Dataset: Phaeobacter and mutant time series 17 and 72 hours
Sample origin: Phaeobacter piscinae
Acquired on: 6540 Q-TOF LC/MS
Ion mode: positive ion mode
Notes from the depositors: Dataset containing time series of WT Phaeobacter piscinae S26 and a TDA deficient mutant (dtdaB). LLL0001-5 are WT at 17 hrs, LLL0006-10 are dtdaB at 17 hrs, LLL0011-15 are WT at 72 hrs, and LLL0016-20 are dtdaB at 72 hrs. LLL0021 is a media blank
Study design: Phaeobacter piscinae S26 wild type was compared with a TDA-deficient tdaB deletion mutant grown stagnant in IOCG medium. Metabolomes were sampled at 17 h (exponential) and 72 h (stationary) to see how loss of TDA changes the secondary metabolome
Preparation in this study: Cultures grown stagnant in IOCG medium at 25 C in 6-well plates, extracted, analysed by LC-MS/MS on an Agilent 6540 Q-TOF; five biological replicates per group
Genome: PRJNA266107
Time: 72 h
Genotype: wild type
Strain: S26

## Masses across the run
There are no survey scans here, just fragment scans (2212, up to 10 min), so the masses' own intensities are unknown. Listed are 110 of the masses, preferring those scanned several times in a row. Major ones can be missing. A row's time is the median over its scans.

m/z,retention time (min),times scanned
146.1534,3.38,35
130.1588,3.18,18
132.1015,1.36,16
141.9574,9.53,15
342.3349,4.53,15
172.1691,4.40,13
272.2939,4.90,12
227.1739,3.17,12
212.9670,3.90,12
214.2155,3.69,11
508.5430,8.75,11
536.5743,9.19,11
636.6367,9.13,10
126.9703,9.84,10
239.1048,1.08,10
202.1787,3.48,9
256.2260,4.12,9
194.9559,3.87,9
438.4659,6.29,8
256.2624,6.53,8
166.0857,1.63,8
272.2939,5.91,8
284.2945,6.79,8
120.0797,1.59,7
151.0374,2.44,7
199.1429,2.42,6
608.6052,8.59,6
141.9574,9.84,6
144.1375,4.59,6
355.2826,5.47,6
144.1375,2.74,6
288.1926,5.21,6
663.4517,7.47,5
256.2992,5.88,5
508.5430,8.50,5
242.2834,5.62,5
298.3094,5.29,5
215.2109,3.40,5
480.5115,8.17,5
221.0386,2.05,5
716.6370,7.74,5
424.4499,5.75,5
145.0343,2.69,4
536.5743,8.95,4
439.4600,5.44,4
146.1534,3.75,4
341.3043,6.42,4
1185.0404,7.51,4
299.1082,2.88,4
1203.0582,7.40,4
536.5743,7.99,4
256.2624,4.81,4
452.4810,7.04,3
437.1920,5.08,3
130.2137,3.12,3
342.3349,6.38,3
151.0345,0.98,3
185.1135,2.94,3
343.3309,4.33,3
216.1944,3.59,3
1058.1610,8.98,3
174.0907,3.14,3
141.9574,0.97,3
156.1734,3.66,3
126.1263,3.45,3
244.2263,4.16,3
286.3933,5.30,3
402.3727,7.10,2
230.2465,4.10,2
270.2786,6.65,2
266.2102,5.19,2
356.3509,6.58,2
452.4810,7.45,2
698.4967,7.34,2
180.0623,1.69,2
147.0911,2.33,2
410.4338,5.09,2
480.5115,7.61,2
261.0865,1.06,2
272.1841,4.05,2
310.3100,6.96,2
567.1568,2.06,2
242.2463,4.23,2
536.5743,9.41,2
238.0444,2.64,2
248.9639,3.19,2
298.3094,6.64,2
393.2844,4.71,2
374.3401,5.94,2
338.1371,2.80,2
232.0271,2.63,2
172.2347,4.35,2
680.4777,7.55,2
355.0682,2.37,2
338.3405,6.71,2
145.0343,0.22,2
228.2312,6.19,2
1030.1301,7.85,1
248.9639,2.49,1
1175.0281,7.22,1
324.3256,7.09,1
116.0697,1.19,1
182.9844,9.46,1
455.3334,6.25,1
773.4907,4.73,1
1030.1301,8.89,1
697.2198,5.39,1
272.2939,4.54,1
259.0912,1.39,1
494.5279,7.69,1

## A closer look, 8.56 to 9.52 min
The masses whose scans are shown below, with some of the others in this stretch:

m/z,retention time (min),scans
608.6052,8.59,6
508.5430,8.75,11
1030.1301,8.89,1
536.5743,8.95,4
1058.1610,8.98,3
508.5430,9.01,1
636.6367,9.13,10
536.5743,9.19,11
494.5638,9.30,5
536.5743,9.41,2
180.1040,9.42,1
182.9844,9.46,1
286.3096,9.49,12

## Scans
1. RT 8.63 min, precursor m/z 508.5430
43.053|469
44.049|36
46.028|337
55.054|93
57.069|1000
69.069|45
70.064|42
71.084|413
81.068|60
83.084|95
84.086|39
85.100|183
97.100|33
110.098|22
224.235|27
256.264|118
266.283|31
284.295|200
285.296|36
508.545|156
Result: Ion C34H70NO+, likely [M+H]+ of C34H69NO; structure open.
Peak formulas, by exact mass:
  508.545 precursor
  284.295 C18H38NO+
  256.264 C16H34NO+
  85.100 C6H13+
  83.084 C6H11+
  71.084 C5H11+
  70.064 C4H8N+
  69.069 C5H9+
  57.069 C4H9+
  55.054 C4H7+
  46.028 CH4NO+
  43.053 C3H7+

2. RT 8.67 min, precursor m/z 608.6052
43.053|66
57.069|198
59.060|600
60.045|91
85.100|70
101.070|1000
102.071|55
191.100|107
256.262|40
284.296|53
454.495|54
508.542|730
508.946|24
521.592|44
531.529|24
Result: Small ions: 101.070 C4H9N2O+, 60.045 C2H6NO+, 59.060 C2H7N2+, 57.069 C4H9+, 43.053 C3H7+.

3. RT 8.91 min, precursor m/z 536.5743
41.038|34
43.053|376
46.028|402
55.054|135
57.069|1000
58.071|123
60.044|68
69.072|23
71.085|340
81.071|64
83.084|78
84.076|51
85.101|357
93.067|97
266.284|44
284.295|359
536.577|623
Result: The ion is C36H74NO+.
Peak formulas, by exact mass:
  536.577 precursor
  284.295 C18H38NO+
  266.284 C18H36N+
  85.101 C6H13+
  83.084 C6H11+
  71.085 C5H11+
  60.044 C2H6NO+
  57.069 C4H9+
  55.054 C4H7+
  46.028 CH4NO+
  43.053 C3H7+

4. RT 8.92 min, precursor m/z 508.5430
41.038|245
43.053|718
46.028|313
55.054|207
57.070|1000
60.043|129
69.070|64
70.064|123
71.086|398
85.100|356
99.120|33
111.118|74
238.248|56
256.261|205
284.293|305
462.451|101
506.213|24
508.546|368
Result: Ion C34H70NO+, likely [M+H]+ of C34H69NO; structure open.
Peak formulas, by exact mass:
  508.546 precursor
  284.293 C18H38NO+
  111.118 C8H15+
  85.100 C6H13+
  71.086 C5H11+
  70.064 C4H8N+
  69.070 C5H9+
  57.070 C4H9+
  55.054 C4H7+
  46.028 CH4NO+
  43.053 C3H7+
  41.038 C3H5+

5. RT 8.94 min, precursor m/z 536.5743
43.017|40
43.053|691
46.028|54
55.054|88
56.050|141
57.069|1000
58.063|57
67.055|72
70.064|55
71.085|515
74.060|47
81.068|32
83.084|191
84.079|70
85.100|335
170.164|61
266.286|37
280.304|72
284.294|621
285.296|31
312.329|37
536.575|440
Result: Ion C36H74NO+, likely [M+H]+ of C36H73NO; structure open.
Structure candidates for C36H73NO [M+H]+, most likely first:
  N-octadecyloctadecanamide, CCCCCCCCCCCCCCCCCCNC(=O)CCCCCCCCCCCCCCCCC: 0.34
  N-octadecyloctadecan-1-imine oxide, CCCCCCCCCCCCCCCCCC=[N+]([O-])CCCCCCCCCCCCCCCCCC: 0.07
  16-methyl-N-(16-methylheptadecyl)heptadecanamide, CC(C)CCCCCCCCCCCCCCCNC(=O)CCCCCCCCCCCCCCC(C)C: 0.05
  CCCCCCCCCCCCCCCCCCN(C=O)CCCCCCCCCCCCCCCCC (in silico): 0.04
  something else: 0.50
Peak formulas, by exact mass:
  536.575 precursor
  284.294 C18H38NO+
  85.100 C6H13+
  74.060 C3H8NO+
  71.085 C5H11+
  70.064 C4H8N+
  67.055 C5H7+
  57.069 C4H9+
  56.050 C3H6N+
  55.054 C4H7+
  46.028 CH4NO+

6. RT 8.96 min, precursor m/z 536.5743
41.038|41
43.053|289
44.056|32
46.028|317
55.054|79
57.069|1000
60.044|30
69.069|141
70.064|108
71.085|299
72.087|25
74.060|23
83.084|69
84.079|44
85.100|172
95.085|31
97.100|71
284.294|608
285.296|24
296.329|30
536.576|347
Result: The ion is C36H74NO+.
Peak formulas, by exact mass:
  536.576 precursor
  284.294 C18H38NO+
  97.100 C7H13+
  85.100 C6H13+
  71.085 C5H11+
  69.069 C5H9+
  57.069 C4H9+
  55.054 C4H7+
  46.028 CH4NO+
  43.053 C3H7+
  41.038 C3H5+

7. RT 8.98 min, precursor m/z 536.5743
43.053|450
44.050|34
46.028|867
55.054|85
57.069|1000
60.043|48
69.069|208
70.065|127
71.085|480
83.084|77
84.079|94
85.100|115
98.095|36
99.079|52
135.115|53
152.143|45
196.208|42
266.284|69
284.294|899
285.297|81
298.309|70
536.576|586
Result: Ion C36H74NO+, likely [M+H]+ of C36H73NO; structure open.
Structure candidates for C36H73NO [M+H]+, most likely first:
  N-octadecyloctadecanamide, CCCCCCCCCCCCCCCCCCNC(=O)CCCCCCCCCCCCCCCCC: 0.34
  N-octadecyloctadecan-1-imine oxide, CCCCCCCCCCCCCCCCCC=[N+]([O-])CCCCCCCCCCCCCCCCCC: 0.07
  16-methyl-N-(16-methylheptadecyl)heptadecanamide, CC(C)CCCCCCCCCCCCCCCNC(=O)CCCCCCCCCCCCCCC(C)C: 0.05
  CCCCCCCCCCCCCCCCCCN(C=O)CCCCCCCCCCCCCCCCC (in silico): 0.04
  something else: 0.50
Peak formulas, by exact mass:
  536.576 precursor
  298.309 C19H40NO+
  284.294 C18H38NO+
  266.284 C18H36N+
  152.143 C10H18N+
  99.079 C6H11O+
  85.100 C6H13+
  71.085 C5H11+
  70.065 C4H8N+
  69.069 C5H9+
  60.043 C2H6NO+
  57.069 C4H9+
  55.054 C4H7+
  46.028 CH4NO+
  43.053 C3H7+

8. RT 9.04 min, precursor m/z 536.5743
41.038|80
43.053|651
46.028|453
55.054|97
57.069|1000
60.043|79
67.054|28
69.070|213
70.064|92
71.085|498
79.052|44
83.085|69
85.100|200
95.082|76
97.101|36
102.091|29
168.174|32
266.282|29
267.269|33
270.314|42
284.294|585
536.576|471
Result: The ion is C36H74NO+.
Peak formulas, by exact mass:
  536.576 precursor
  284.294 C18H38NO+
  270.314 C18H40N+
  85.100 C6H13+
  83.085 C6H11+
  71.085 C5H11+
  70.064 C4H8N+
  69.070 C5H9+
  60.043 C2H6NO+
  57.069 C4H9+
  55.054 C4H7+
  46.028 CH4NO+
  43.053 C3H7+
  41.038 C3H5+

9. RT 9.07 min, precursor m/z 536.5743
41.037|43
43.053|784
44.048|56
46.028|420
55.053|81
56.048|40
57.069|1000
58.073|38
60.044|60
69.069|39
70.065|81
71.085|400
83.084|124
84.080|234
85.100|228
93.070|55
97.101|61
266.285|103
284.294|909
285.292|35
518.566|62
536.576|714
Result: Ion C36H74NO+, likely [M+H]+ of C36H73NO; structure open.
Structure candidates for C36H73NO [M+H]+, most likely first:
  N-octadecyloctadecanamide, CCCCCCCCCCCCCCCCCCNC(=O)CCCCCCCCCCCCCCCCC: 0.34
  N-octadecyloctadecan-1-imine oxide, CCCCCCCCCCCCCCCCCC=[N+]([O-])CCCCCCCCCCCCCCCCCC: 0.07
  16-methyl-N-(16-methylheptadecyl)heptadecanamide, CC(C)CCCCCCCCCCCCCCCNC(=O)CCCCCCCCCCCCCCC(C)C: 0.05
  CCCCCCCCCCCCCCCCCCN(C=O)CCCCCCCCCCCCCCCCC (in silico): 0.04
  something else: 0.50
Peak formulas, by exact mass:
  536.576 precursor
  518.566 C36H72N+ (loss of H2O)
  284.294 C18H38NO+
  266.285 C18H36N+
  97.101 C7H13+
  93.070 C7H9+
  85.100 C6H13+
  84.080 C5H10N+
  83.084 C6H11+
  71.085 C5H11+
  70.065 C4H8N+
  60.044 C2H6NO+
  57.069 C4H9+
  55.053 C4H7+
  46.028 CH4NO+
  43.053 C3H7+

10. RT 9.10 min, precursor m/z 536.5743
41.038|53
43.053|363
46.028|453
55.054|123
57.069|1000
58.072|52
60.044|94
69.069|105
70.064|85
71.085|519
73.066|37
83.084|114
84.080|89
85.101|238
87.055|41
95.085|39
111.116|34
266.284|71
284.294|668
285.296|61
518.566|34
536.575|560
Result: Ion C36H74NO+, likely [M+H]+ of C36H73NO; structure open.
Structure candidates for C36H73NO [M+H]+, most likely first:
  N-octadecyloctadecanamide, CCCCCCCCCCCCCCCCCCNC(=O)CCCCCCCCCCCCCCCCC: 0.34
  N-octadecyloctadecan-1-imine oxide, CCCCCCCCCCCCCCCCCC=[N+]([O-])CCCCCCCCCCCCCCCCCC: 0.07
  16-methyl-N-(16-methylheptadecyl)heptadecanamide, CC(C)CCCCCCCCCCCCCCCNC(=O)CCCCCCCCCCCCCCC(C)C: 0.05
  CCCCCCCCCCCCCCCCCCN(C=O)CCCCCCCCCCCCCCCCC (in silico): 0.04
  something else: 0.50
Peak formulas, by exact mass:
  536.575 precursor
  284.294 C18H38NO+
  266.284 C18H36N+
  85.101 C6H13+
  84.080 C5H10N+
  83.084 C6H11+
  71.085 C5H11+
  70.064 C4H8N+
  69.069 C5H9+
  60.044 C2H6NO+
  57.069 C4H9+
  55.054 C4H7+
  46.028 CH4NO+
  43.053 C3H7+
  41.038 C3H5+

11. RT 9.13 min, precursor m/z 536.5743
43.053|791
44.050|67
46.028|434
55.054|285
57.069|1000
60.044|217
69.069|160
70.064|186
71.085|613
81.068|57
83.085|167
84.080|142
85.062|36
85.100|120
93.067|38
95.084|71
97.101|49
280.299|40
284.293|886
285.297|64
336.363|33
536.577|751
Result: Ion C36H74NO+, likely [M+H]+ of C36H73NO; structure open.
Structure candidates for C36H73NO [M+H]+, most likely first:
  N-octadecyloctadecanamide, CCCCCCCCCCCCCCCCCCNC(=O)CCCCCCCCCCCCCCCCC: 0.34
  N-octadecyloctadecan-1-imine oxide, CCCCCCCCCCCCCCCCCC=[N+]([O-])CCCCCCCCCCCCCCCCCC: 0.07
  16-methyl-N-(16-methylheptadecyl)heptadecanamide, CC(C)CCCCCCCCCCCCCCCNC(=O)CCCCCCCCCCCCCCC(C)C: 0.05
  CCCCCCCCCCCCCCCCCCN(C=O)CCCCCCCCCCCCCCCCC (in silico): 0.04
  something else: 0.50
Peak formulas, by exact mass:
  536.577 precursor
  284.293 C18H38NO+
  280.299 C19H38N+
  97.101 C7H13+
  85.100 C6H13+
  84.080 C5H10N+
  83.085 C6H11+
  71.085 C5H11+
  70.064 C4H8N+
  69.069 C5H9+
  60.044 C2H6NO+
  57.069 C4H9+
  55.054 C4H7+
  46.028 CH4NO+
  44.050 C2H6N+
  43.053 C3H7+

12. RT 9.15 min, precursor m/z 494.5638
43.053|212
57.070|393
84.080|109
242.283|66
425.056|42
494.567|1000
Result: The ion is C34H72N+. Likely class: Organonitrogen compounds.
Peak formulas, by exact mass:
  494.567 precursor
  242.283 C16H36N+
  57.070 C4H9+
  43.053 C3H7+

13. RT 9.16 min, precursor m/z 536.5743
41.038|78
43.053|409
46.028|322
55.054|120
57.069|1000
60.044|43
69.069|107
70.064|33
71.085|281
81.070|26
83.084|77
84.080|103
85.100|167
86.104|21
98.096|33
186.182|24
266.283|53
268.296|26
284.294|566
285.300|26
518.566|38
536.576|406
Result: Ion C36H74NO+, likely [M+H]+ of C36H73NO; structure open.
Structure candidates for C36H73NO [M+H]+, most likely first:
  N-octadecyloctadecanamide, CCCCCCCCCCCCCCCCCCNC(=O)CCCCCCCCCCCCCCCCC: 0.34
  N-octadecyloctadecan-1-imine oxide, CCCCCCCCCCCCCCCCCC=[N+]([O-])CCCCCCCCCCCCCCCCCC: 0.07
  16-methyl-N-(16-methylheptadecyl)heptadecanamide, CC(C)CCCCCCCCCCCCCCCNC(=O)CCCCCCCCCCCCCCC(C)C: 0.05
  CCCCCCCCCCCCCCCCCCN(C=O)CCCCCCCCCCCCCCCCC (in silico): 0.04
  something else: 0.50
Peak formulas, by exact mass:
  536.576 precursor
  284.294 C18H38NO+
  266.283 C18H36N+
  84.080 C5H10N+
  83.084 C6H11+
  71.085 C5H11+
  69.069 C5H9+
  60.044 C2H6NO+
  57.069 C4H9+
  55.054 C4H7+
  46.028 CH4NO+
  43.053 C3H7+
  41.038 C3H5+

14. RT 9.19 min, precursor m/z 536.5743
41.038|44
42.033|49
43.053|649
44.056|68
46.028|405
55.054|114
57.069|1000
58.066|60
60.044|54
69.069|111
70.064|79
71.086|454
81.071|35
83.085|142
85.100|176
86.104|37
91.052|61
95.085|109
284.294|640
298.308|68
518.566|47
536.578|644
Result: Ion C36H74NO+, likely [M+H]+ of C36H73NO; structure open.
Structure candidates for C36H73NO [M+H]+, most likely first:
  N-octadecyloctadecanamide, CCCCCCCCCCCCCCCCCCNC(=O)CCCCCCCCCCCCCCCCC: 0.34
  N-octadecyloctadecan-1-imine oxide, CCCCCCCCCCCCCCCCCC=[N+]([O-])CCCCCCCCCCCCCCCCCC: 0.07
  16-methyl-N-(16-methylheptadecyl)heptadecanamide, CC(C)CCCCCCCCCCCCCCCNC(=O)CCCCCCCCCCCCCCC(C)C: 0.05
  CCCCCCCCCCCCCCCCCCN(C=O)CCCCCCCCCCCCCCCCC (in silico): 0.04
  something else: 0.50
Peak formulas, by exact mass:
  536.578 precursor
  518.566 C36H72N+ (loss of H2O)
  284.294 C18H38NO+
  95.085 C7H11+
  85.100 C6H13+
  83.085 C6H11+
  71.086 C5H11+
  70.064 C4H8N+
  69.069 C5H9+
  60.044 C2H6NO+
  58.066 C3H8N+
  57.069 C4H9+
  55.054 C4H7+
  46.028 CH4NO+
  43.053 C3H7+
  42.033 C2H4N+
  41.038 C3H5+

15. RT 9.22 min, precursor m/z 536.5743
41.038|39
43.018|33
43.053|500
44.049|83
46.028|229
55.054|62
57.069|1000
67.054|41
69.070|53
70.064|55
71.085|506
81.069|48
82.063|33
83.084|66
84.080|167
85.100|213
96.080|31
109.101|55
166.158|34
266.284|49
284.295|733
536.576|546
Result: The ion is C36H74NO+.
Peak formulas, by exact mass:
  536.576 precursor
  284.295 C18H38NO+
  266.284 C18H36N+
  109.101 C8H13+
  85.100 C6H13+
  84.080 C5H10N+
  71.085 C5H11+
  70.064 C4H8N+
  69.070 C5H9+
  67.054 C5H7+
  57.069 C4H9+
  55.054 C4H7+
  46.028 CH4NO+
  44.049 C2H6N+
  43.053 C3H7+

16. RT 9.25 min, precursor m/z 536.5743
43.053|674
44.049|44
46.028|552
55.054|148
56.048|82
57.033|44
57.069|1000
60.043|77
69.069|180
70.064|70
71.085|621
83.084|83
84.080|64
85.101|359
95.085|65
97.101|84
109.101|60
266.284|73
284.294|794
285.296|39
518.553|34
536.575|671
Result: Ion C36H74NO+, likely [M+H]+ of C36H73NO; structure open.
Structure candidates for C36H73NO [M+H]+, most likely first:
  N-octadecyloctadecanamide, CCCCCCCCCCCCCCCCCCNC(=O)CCCCCCCCCCCCCCCCC: 0.34
  N-octadecyloctadecan-1-imine oxide, CCCCCCCCCCCCCCCCCC=[N+]([O-])CCCCCCCCCCCCCCCCCC: 0.07
  16-methyl-N-(16-methylheptadecyl)heptadecanamide, CC(C)CCCCCCCCCCCCCCCNC(=O)CCCCCCCCCCCCCCC(C)C: 0.05
  CCCCCCCCCCCCCCCCCCN(C=O)CCCCCCCCCCCCCCCCC (in silico): 0.04
  something else: 0.50
Peak formulas, by exact mass:
  536.575 precursor
  284.294 C18H38NO+
  266.284 C18H36N+
  109.101 C8H13+
  97.101 C7H13+
  95.085 C7H11+
  85.101 C6H13+
  84.080 C5H10N+
  83.084 C6H11+
  71.085 C5H11+
  70.064 C4H8N+
  69.069 C5H9+
  57.069 C4H9+
  57.033 C3H5O+
  55.054 C4H7+
  46.028 CH4NO+
  44.049 C2H6N+
  43.053 C3H7+

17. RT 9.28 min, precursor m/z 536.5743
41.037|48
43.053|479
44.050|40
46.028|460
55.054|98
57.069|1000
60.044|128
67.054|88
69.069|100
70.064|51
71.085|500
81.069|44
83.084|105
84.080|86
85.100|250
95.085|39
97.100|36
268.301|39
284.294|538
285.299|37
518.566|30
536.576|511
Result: Ion C36H74NO+, likely [M+H]+ of C36H73NO; structure open.
Structure candidates for C36H73NO [M+H]+, most likely first:
  N-octadecyloctadecanamide, CCCCCCCCCCCCCCCCCCNC(=O)CCCCCCCCCCCCCCCCC: 0.34
  N-octadecyloctadecan-1-imine oxide, CCCCCCCCCCCCCCCCCC=[N+]([O-])CCCCCCCCCCCCCCCCCC: 0.07
  16-methyl-N-(16-methylheptadecyl)heptadecanamide, CC(C)CCCCCCCCCCCCCCCNC(=O)CCCCCCCCCCCCCCC(C)C: 0.05
  CCCCCCCCCCCCCCCCCCN(C=O)CCCCCCCCCCCCCCCCC (in silico): 0.04
  something else: 0.50
Peak formulas, by exact mass:
  536.576 precursor
  284.294 C18H38NO+
  85.100 C6H13+
  84.080 C5H10N+
  83.084 C6H11+
  81.069 C6H9+
  71.085 C5H11+
  70.064 C4H8N+
  69.069 C5H9+
  67.054 C5H7+
  60.044 C2H6NO+
  57.069 C4H9+
  55.054 C4H7+
  46.028 CH4NO+
  43.053 C3H7+

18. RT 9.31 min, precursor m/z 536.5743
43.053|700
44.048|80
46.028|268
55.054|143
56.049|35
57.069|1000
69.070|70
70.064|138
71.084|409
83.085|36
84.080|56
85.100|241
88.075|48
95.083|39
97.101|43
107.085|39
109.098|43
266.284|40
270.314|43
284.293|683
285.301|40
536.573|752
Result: Ion C36H74NO+, likely [M+H]+ of C36H73NO; structure open.
Structure candidates for C36H73NO [M+H]+, most likely first:
  N-octadecyloctadecanamide, CCCCCCCCCCCCCCCCCCNC(=O)CCCCCCCCCCCCCCCCC: 0.34
  N-octadecyloctadecan-1-imine oxide, CCCCCCCCCCCCCCCCCC=[N+]([O-])CCCCCCCCCCCCCCCCCC: 0.07
  16-methyl-N-(16-methylheptadecyl)heptadecanamide, CC(C)CCCCCCCCCCCCCCCNC(=O)CCCCCCCCCCCCCCC(C)C: 0.05
  CCCCCCCCCCCCCCCCCCN(C=O)CCCCCCCCCCCCCCCCC (in silico): 0.04
  something else: 0.50
Peak formulas, by exact mass:
  536.573 precursor
  284.293 C18H38NO+
  270.314 C18H40N+
  97.101 C7H13+
  88.075 C4H10NO+
  85.100 C6H13+
  84.080 C5H10N+
  71.084 C5H11+
  70.064 C4H8N+
  69.070 C5H9+
  57.069 C4H9+
  55.054 C4H7+
  46.028 CH4NO+
  43.053 C3H7+

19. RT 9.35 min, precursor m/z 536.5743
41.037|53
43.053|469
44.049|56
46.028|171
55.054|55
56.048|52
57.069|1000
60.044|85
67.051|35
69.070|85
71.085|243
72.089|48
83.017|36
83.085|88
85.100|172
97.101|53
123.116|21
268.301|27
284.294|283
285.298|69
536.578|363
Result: The ion is C36H74NO+.
Peak formulas, by exact mass:
  536.578 precursor
  284.294 C18H38NO+
  97.101 C7H13+
  85.100 C6H13+
  83.085 C6H11+
  71.085 C5H11+
  69.070 C5H9+
  60.044 C2H6NO+
  57.069 C4H9+
  55.054 C4H7+
  46.028 CH4NO+
  44.049 C2H6N+
  43.053 C3H7+
  41.037 C3H5+

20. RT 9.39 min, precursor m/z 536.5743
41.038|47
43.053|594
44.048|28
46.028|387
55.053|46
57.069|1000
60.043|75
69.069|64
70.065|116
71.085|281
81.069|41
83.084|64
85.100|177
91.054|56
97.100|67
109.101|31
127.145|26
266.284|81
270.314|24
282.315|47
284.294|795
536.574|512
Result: The ion is C36H74NO+.
Peak formulas, by exact mass:
  536.574 precursor
  284.294 C18H38NO+
  282.315 C19H40N+
  266.284 C18H36N+
  97.100 C7H13+
  85.100 C6H13+
  83.084 C6H11+
  81.069 C6H9+
  71.085 C5H11+
  70.065 C4H8N+
  69.069 C5H9+
  60.043 C2H6NO+
  57.069 C4H9+
  55.053 C4H7+
  46.028 CH4NO+
  43.053 C3H7+
  41.038 C3H5+

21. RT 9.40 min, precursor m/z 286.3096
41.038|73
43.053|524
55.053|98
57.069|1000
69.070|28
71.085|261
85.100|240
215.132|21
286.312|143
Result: The ion is C18H40NO+.
Peak formulas, by exact mass:
  286.312 precursor
  85.100 C6H13+
  71.085 C5H11+
  57.069 C4H9+
  55.053 C4H7+
  43.053 C3H7+
  41.038 C3H5+

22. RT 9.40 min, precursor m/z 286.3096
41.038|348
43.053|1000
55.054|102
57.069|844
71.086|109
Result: The ion is C18H40NO+.
Peak formulas, by exact mass:
  71.086 C5H11+
  57.069 C4H9+
  55.054 C4H7+
  43.053 C3H7+
  41.038 C3H5+

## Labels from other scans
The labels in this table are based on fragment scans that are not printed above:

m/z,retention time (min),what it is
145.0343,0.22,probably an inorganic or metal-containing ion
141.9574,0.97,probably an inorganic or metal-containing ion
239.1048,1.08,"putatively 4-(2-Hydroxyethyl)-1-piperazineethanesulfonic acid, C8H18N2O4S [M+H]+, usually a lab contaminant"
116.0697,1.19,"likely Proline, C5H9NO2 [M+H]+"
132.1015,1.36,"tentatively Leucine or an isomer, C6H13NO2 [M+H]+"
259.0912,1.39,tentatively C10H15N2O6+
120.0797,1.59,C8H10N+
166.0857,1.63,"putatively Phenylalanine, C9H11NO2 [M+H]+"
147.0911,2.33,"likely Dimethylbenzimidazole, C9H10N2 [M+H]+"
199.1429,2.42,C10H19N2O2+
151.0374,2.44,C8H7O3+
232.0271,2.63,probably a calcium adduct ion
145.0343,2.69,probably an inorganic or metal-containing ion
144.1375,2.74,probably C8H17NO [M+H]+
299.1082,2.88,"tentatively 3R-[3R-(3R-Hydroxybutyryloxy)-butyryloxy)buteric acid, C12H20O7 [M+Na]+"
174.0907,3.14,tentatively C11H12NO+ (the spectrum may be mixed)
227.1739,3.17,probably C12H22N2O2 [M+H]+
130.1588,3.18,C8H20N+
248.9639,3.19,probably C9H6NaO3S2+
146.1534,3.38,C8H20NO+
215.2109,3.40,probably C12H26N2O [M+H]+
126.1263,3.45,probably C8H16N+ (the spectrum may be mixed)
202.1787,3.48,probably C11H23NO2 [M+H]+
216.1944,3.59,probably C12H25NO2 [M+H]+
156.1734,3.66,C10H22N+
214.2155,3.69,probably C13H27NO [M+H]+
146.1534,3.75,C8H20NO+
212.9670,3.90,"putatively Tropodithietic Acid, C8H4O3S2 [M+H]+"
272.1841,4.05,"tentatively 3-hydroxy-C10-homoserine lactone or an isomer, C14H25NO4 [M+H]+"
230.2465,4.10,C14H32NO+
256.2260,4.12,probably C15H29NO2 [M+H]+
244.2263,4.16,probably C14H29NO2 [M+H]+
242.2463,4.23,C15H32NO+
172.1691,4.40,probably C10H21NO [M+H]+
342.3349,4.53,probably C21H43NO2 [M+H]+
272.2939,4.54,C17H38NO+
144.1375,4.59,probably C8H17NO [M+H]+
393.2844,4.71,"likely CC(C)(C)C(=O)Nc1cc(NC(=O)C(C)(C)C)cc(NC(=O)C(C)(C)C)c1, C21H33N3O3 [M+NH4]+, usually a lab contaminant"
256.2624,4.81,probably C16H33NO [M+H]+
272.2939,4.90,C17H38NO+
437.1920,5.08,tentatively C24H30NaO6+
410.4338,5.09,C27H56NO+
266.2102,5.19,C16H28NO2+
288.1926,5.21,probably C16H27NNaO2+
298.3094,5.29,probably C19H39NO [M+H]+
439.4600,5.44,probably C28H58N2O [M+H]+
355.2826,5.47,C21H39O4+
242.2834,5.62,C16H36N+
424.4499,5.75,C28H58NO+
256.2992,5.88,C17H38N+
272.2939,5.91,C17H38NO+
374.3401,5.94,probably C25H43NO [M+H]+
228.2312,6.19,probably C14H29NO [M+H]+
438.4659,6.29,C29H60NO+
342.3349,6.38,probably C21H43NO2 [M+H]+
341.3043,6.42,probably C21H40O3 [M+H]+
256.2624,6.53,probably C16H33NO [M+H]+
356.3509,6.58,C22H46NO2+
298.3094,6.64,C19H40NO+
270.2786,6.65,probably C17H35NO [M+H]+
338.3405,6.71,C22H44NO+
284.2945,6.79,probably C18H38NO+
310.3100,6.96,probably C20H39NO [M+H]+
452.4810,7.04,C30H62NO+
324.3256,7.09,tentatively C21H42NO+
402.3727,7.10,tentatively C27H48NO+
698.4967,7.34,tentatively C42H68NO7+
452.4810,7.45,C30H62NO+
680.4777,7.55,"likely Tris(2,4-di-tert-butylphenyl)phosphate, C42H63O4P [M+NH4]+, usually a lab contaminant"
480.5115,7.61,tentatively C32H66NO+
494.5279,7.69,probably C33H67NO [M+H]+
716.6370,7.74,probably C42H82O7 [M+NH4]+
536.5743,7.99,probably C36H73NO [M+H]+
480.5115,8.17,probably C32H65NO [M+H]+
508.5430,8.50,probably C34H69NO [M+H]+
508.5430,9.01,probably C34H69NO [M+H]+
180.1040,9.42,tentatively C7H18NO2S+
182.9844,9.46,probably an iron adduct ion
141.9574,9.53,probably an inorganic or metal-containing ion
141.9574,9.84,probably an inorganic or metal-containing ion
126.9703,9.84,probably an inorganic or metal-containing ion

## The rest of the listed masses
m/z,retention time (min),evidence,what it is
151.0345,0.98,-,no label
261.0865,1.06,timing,"probably [M+Na]+ of the molecule that gives 239.1048 (C8H18N2O4S), usually a lab contaminant"
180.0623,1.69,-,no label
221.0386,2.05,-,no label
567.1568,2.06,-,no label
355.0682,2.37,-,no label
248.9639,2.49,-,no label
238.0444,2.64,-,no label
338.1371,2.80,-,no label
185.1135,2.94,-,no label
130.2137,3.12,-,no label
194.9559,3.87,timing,probably [M+H-H2O]+ of the molecule that gives 212.9670 (putatively Tropodithietic Acid)
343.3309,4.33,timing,probably [2M+H]+ of the molecule that gives 172.1691 (C10H21NO)
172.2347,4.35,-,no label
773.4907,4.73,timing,"probably [2M+Na]+ of the molecule that gives 393.2844 (C21H33N3O3), usually a lab contaminant"
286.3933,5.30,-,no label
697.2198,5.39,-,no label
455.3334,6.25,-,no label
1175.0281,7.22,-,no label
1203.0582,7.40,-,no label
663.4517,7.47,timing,"probably [M+H]+ of the molecule that gives 680.4777 (likely Tris(2,4-di-tert-butylphenyl)phosphate), usually a lab contaminant"
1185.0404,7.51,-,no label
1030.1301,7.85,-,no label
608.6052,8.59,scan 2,no label
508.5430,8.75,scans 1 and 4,probably C34H69NO [M+H]+
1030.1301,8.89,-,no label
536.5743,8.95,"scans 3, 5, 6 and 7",probably C36H73NO [M+H]+
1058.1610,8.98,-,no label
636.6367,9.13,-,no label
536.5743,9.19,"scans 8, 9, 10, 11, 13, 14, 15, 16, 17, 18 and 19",probably C36H73NO [M+H]+
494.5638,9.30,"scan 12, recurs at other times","C34H72N+ (perhaps background, or a peak's tail)"
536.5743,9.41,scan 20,C36H74NO+
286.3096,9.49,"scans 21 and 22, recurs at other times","C18H40NO+ (perhaps background, or a peak's tail)"

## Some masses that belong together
- At 1.08 min, 2 masses probably come from one molecule, putatively 4-(2-Hydroxyethyl)-1-piperazineethanesulfonic acid (C8H18N2O4S), usually a lab contaminant: 239.1048 [M+H]+ and 261.0865 [M+Na]+.
- At 3.90 min, 2 masses probably come from one molecule, putatively Tropodithietic Acid (C8H4O3S2): 212.9670 [M+H]+ and 194.9559 [M+H-H2O]+.
- At 4.40 min, 2 masses probably come from one molecule, C10H21NO: 172.1691 [M+H]+ and 343.3309 [2M+H]+.
- At 4.71 min, 2 masses probably come from one molecule, likely CC(C)(C)C(=O)Nc1cc(NC(=O)C(C)(C)C)cc(NC(=O)C(C)(C)C)c1 (C21H33N3O3), usually a lab contaminant: 393.2844 [M+NH4]+ and 773.4907 [2M+Na]+.
- At 7.55 min, 2 masses probably come from one molecule, likely Tris(2,4-di-tert-butylphenyl)phosphate (C42H63O4P), usually a lab contaminant: 680.4777 [M+NH4]+ and 663.4517 [M+H]+.